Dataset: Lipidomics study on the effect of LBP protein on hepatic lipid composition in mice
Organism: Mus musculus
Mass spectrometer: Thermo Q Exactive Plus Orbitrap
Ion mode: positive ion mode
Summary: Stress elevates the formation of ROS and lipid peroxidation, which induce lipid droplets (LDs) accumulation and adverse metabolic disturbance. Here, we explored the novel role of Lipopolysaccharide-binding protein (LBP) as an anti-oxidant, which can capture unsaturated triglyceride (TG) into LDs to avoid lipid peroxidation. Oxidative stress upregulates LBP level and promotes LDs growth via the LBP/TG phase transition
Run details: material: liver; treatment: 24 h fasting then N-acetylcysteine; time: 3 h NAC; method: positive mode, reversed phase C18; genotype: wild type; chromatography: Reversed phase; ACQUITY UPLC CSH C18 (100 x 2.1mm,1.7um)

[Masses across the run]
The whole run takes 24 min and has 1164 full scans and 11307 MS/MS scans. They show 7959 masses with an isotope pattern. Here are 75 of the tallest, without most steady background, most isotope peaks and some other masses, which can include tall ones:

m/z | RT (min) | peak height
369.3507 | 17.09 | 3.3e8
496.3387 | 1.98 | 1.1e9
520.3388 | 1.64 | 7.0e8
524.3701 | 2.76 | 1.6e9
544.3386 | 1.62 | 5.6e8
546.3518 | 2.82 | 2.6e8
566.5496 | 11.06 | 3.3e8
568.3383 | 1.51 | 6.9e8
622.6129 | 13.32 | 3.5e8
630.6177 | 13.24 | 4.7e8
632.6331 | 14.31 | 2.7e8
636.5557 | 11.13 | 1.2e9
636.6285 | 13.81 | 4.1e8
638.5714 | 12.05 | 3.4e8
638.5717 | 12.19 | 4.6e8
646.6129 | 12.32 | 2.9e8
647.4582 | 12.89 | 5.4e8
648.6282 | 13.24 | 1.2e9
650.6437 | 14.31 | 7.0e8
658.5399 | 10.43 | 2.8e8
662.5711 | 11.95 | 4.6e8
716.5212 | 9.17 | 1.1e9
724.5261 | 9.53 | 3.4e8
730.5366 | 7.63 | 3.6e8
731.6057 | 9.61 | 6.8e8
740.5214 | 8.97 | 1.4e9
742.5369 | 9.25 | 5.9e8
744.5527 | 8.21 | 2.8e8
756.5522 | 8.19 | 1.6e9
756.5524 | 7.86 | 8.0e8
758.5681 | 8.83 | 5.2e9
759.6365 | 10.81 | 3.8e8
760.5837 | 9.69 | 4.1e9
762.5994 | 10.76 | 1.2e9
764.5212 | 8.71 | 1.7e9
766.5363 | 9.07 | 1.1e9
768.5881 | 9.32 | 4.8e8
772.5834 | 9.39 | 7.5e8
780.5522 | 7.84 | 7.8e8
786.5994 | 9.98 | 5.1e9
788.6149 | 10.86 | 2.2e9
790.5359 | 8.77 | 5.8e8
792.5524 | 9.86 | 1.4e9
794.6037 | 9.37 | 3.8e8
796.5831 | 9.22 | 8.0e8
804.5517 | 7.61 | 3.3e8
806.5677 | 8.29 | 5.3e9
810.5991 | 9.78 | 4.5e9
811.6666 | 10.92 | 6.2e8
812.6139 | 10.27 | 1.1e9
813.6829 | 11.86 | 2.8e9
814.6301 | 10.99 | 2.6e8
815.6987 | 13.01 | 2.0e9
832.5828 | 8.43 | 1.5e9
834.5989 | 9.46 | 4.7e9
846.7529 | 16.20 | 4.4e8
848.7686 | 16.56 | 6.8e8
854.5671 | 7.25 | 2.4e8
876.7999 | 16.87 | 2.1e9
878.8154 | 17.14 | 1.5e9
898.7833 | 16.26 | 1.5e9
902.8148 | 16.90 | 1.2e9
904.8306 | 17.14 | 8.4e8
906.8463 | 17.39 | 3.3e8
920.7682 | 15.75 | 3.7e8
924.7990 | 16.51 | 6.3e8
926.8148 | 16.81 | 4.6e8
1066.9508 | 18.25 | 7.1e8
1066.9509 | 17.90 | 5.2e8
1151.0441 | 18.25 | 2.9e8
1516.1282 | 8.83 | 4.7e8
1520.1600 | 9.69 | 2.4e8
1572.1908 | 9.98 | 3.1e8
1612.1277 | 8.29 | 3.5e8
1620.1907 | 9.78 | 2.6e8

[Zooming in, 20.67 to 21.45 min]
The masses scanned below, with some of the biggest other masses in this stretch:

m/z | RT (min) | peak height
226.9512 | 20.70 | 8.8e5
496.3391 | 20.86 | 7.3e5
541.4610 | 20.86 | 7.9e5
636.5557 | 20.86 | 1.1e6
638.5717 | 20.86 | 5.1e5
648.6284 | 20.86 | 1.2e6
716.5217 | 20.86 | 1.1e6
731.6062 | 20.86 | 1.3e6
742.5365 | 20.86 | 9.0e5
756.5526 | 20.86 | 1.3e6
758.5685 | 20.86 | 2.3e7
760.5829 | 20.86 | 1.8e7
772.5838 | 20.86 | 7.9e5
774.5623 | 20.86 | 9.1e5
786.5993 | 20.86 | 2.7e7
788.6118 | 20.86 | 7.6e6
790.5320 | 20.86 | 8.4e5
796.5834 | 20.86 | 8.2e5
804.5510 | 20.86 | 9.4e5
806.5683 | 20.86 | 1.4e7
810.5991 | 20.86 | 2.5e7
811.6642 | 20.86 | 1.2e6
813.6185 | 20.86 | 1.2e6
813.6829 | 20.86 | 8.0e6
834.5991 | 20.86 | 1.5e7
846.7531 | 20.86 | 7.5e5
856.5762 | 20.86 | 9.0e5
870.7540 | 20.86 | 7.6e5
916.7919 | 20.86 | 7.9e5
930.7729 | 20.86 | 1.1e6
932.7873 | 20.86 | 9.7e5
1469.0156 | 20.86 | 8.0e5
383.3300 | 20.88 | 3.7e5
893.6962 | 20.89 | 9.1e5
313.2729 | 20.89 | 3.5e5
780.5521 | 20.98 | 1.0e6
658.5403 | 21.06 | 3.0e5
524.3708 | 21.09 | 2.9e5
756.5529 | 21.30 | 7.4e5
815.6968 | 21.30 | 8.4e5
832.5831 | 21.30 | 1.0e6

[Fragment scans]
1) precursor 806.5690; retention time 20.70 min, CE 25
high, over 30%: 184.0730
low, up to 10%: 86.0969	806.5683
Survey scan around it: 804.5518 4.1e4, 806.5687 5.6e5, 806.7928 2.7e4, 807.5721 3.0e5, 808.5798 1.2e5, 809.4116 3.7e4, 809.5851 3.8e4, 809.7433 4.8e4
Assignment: [M+H]+ of PC 38:6, C46H80NO8P. Estimated probability 0.96.
Assigned peaks:
m/z 86.0969 C5H12N+
m/z 184.0730 C5H15NO4P+
m/z 806.5683 C46H81NO8P+ precursor

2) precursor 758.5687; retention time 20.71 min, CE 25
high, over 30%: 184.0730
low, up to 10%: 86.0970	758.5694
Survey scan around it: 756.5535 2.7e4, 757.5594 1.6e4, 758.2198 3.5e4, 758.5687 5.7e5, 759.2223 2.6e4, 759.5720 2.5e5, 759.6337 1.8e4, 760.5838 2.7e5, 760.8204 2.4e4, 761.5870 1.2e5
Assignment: [M+H]+ of PC 34:2, C42H80NO8P. Estimated probability 0.99.
Assigned peaks:
m/z 184.0730 C5H15NO4P+
m/z 758.5694 C42H81NO8P+ precursor

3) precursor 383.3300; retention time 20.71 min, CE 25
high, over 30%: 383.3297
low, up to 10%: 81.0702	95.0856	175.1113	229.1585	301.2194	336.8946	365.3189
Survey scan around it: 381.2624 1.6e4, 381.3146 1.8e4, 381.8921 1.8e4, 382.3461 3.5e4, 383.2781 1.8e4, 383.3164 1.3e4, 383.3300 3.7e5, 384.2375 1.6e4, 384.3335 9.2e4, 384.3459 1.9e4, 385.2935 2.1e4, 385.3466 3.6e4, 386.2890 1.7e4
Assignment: Composition C27H43O+; not identified further. Estimated probability 1.00. Class: Steroids and steroid derivatives.
Assigned peaks:
m/z 81.0702 C6H9+
m/z 95.0856 C7H11+
m/z 175.1113 C12H15O+
m/z 229.1585 C16H21O+ loss of C11H22
m/z 383.3297 C27H43O+ precursor
Structure candidates, most likely first:
0.28 3,5-cholestadien-7-one, CC(C)CCCC(C)C1CCC2C3C(=O)C=C4C=CCCC4(C)C3CCC12C as [M+H]+
0.13 7-Oxocholesterol, CC(C)CCCC(C)C1CCC2C3C(=O)C=C4CC(O)CCC4(C)C3CCC12C as [M+H-H2O]+
0.07 CC(C)CCCC(C)C1CCC2C3C(C=O)=C4C=CCCC4(C)C3CCC12C as [M+H]+
0.05 CC1=C(C#CC2=CCCC3(C)C2CCC3C(C)CCCC(C)C)CC(O)CC1 as [M+H]+
0.03 CC(C)CCCC(C)C1CCC2C3CC(=O)C4=CC=CCC4(C)C3CCC12C as [M+H]+
0.44 not listed

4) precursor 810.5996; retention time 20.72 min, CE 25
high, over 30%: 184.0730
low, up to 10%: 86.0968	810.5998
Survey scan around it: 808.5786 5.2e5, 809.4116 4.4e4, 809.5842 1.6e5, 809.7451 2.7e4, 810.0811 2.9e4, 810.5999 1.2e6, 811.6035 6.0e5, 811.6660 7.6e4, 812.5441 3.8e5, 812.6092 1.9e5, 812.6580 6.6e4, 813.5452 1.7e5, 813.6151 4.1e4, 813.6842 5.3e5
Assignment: C46H85NO8P+; most likely C46H84NO8P as [M+H]+. No structure assigned. Estimated probability 1.00. Class: Glycerophospholipids.
Assigned peaks:
m/z 86.0968 C5H12N+
m/z 184.0730 C5H15NO4P+
m/z 810.5998 C46H85NO8P+ precursor

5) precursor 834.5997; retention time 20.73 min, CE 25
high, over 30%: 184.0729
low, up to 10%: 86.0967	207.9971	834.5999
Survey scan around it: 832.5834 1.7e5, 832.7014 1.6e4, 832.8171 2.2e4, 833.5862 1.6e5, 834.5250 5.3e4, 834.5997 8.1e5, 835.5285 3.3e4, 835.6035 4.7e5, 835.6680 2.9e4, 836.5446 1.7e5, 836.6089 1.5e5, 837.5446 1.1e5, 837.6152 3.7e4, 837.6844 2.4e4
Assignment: Lipid: PC 40:6 (C48H84NO8P, [M+H]+).
Assigned peaks:
m/z 184.0729 C5H15NO4P+
m/z 834.5999 C48H85NO8P+ precursor

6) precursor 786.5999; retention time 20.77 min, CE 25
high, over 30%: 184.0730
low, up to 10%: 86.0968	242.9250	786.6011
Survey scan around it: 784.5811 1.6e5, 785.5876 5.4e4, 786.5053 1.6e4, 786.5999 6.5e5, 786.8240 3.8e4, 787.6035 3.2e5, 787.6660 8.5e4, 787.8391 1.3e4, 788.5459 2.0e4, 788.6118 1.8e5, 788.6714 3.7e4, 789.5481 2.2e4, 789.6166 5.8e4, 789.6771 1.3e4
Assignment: Level 3: PC 36:2 | C44H84NO8P | [M+H]+. Sum composition; the individual chains are not resolved.
Assigned peaks:
m/z 184.0730 C5H15NO4P+
m/z 786.6011 C44H85NO8P+ precursor

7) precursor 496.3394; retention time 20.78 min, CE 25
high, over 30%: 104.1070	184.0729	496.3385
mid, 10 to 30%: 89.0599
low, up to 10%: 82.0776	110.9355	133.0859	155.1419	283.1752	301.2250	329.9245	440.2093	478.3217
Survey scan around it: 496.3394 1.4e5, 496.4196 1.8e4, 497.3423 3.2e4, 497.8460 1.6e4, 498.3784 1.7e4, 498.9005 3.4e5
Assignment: Fragments are those of a lysophosphatidylcholine. Mass fits LPC 16:0, C24H50NO7P, as [M+H]+. Branching and the place of the chain on the backbone are not determined.
Assigned peaks:
m/z 104.1070 C5H14NO+
m/z 184.0729 C5H15NO4P+
m/z 496.3385 C24H51NO7P+ precursor

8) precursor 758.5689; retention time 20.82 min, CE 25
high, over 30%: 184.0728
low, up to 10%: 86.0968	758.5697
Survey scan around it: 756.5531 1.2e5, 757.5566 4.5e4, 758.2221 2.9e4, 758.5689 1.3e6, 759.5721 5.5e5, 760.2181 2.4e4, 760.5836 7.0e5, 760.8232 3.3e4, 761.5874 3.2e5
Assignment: [M+H]+ of PC 34:2, C42H80NO8P. Estimated probability 0.99.
Assigned peaks:
m/z 184.0728 C5H15NO4P+
m/z 758.5697 C42H81NO8P+ precursor

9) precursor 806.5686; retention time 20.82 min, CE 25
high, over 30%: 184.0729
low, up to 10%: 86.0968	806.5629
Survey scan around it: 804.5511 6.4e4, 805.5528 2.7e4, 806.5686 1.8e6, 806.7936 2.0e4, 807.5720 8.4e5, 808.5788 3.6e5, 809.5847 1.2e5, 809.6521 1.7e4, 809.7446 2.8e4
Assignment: [M+H]+ of PC 38:6, C46H80NO8P. Estimated probability 0.96.
Assigned peaks:
m/z 184.0729 C5H15NO4P+
m/z 806.5629 C46H81NO8P+ precursor

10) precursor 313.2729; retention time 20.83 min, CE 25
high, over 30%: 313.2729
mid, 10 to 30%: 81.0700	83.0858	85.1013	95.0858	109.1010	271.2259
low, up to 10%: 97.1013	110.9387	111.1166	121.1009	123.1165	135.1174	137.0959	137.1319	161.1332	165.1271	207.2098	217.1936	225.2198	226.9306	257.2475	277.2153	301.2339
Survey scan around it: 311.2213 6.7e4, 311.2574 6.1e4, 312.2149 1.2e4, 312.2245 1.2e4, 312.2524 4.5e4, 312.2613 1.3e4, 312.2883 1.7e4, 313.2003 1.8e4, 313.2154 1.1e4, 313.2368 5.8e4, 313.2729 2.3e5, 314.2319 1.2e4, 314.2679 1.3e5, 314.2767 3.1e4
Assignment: Composition C19H37O3+; not identified further. May be an in-source fragment. Estimated probability 1.00.
Assigned peaks:
m/z 81.0700 C6H9+
m/z 83.0858 C6H11+
m/z 85.1013 C6H13+
m/z 95.0858 C7H11+
m/z 97.1013 C7H13+
m/z 109.1010 C8H13+
m/z 111.1166 C8H15+
m/z 121.1009 C9H13+
m/z 123.1165 C9H15+ loss of C10H22O3
m/z 135.1174 C10H15+
m/z 137.0959 C9H13O+
m/z 137.1319 C10H17+ loss of C9H20O3
m/z 161.1332 C12H17+
m/z 165.1271 C11H17O+
m/z 257.2475 C16H33O2+ loss of C3H4O
m/z 313.2729 C19H37O3+ precursor

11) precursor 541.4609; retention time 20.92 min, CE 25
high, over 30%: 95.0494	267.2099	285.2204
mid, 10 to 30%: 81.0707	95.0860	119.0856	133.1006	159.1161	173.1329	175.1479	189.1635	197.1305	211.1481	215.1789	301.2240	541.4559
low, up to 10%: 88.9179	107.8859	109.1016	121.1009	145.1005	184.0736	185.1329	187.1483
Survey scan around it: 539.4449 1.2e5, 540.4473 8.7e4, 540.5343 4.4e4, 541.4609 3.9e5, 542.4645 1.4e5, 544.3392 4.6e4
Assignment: Composition C36H61O3+; not identified further.

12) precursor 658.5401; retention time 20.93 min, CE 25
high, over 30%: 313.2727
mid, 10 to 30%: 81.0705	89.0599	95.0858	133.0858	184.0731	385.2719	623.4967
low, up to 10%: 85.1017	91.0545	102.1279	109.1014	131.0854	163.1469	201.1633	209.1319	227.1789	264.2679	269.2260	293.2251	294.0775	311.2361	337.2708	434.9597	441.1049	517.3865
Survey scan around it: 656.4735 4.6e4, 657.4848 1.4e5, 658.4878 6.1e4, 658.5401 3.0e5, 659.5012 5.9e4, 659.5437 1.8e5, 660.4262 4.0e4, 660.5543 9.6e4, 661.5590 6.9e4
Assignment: Composition C41H72NO5+; not identified further.

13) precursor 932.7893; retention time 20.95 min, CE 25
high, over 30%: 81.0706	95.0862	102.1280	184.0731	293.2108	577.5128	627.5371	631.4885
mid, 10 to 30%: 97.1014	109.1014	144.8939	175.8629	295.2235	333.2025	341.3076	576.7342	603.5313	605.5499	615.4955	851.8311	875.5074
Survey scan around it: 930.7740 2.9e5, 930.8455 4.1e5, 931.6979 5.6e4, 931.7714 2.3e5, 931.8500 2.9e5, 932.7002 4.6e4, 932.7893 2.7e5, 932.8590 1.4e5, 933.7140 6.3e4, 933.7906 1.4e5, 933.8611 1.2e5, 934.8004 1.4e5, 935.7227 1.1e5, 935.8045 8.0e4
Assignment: Low-mass fragments fit 109.1014 C8H13+, 102.1280 C6H16N+, 97.1014 C7H13+, 95.0862 C7H11+, 81.0706 C6H9+. No formula scored well. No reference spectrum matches.

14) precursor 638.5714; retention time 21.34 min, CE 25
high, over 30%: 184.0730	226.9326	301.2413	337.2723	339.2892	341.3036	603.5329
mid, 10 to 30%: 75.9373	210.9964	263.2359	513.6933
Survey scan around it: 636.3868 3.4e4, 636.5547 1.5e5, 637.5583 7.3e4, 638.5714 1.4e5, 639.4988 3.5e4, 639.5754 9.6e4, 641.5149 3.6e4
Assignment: Formula only (level 4): ion C39H76NO5+; adduct uncertain.
Assigned peaks:
m/z 301.2413 C20H31NO+•
m/z 339.2892 C21H39O3+

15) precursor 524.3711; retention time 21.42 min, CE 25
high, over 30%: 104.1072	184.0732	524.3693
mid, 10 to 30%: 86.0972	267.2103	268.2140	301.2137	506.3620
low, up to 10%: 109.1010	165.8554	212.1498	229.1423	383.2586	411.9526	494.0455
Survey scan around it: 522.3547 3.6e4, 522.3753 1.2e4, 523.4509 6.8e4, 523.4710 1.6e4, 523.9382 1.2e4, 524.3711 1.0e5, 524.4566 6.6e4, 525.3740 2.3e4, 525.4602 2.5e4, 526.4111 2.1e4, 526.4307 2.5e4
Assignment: lysophosphatidylcholine; LPC 18:0; C26H54NO7P; [M+H]+. Branching and the place of the chain on the backbone are not determined.
Assigned peaks:
m/z 86.0972 C5H12N+
m/z 104.1072 C5H14NO+
m/z 109.1010 C8H13+
m/z 184.0732 C5H15NO4P+
m/z 267.2103 C20H27+
m/z 506.3620 C26H53NO6P+ loss of H2O
m/z 524.3693 C26H55NO7P+ precursor

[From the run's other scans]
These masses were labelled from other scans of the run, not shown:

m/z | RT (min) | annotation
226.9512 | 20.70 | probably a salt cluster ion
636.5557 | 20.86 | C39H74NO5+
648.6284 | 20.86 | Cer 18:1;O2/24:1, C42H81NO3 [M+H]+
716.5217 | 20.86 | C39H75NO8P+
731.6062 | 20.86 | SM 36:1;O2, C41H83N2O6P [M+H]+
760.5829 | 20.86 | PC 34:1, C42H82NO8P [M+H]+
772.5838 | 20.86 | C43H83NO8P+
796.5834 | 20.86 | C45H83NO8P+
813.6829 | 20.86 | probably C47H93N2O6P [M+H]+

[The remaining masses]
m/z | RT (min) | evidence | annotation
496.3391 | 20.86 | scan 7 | LPC 16:0, C24H50NO7P [M+H]+
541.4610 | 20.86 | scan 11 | probably C36H61O3+
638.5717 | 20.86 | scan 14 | C39H76NO5+
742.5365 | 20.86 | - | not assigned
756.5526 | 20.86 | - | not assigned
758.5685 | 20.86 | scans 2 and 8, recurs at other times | PC 34:2, C42H80NO8P [M+H]+ (perhaps background, or a peak's tail)
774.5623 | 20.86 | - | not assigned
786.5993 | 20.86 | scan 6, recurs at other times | PC 36:2, C44H84NO8P [M+H]+ (perhaps background, or a peak's tail)
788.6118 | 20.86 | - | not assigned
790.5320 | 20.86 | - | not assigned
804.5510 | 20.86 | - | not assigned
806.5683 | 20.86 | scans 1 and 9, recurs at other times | PC 38:6, C46H80NO8P [M+H]+ (perhaps background, or a peak's tail)
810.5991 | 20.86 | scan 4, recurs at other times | probably C46H84NO8P [M+H]+ (perhaps background, or a peak's tail)
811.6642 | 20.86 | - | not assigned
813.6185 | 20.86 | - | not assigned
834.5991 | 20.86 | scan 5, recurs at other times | PC 40:6, C48H84NO8P [M+H]+ (perhaps background, or a peak's tail)
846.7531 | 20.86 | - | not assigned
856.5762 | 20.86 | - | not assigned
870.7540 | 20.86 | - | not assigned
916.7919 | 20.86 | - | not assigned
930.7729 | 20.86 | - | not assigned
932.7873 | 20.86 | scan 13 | not assigned
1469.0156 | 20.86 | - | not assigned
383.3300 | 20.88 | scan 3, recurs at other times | C27H43O+ (perhaps background, or a peak's tail)
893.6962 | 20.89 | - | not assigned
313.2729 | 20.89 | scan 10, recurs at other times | C19H37O3+ (perhaps background, or a peak's tail)
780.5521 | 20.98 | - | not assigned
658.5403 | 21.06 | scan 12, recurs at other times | probably C41H72NO5+ (perhaps background, or a peak's tail)
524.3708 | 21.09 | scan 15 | LPC 18:0, C26H54NO7P [M+H]+
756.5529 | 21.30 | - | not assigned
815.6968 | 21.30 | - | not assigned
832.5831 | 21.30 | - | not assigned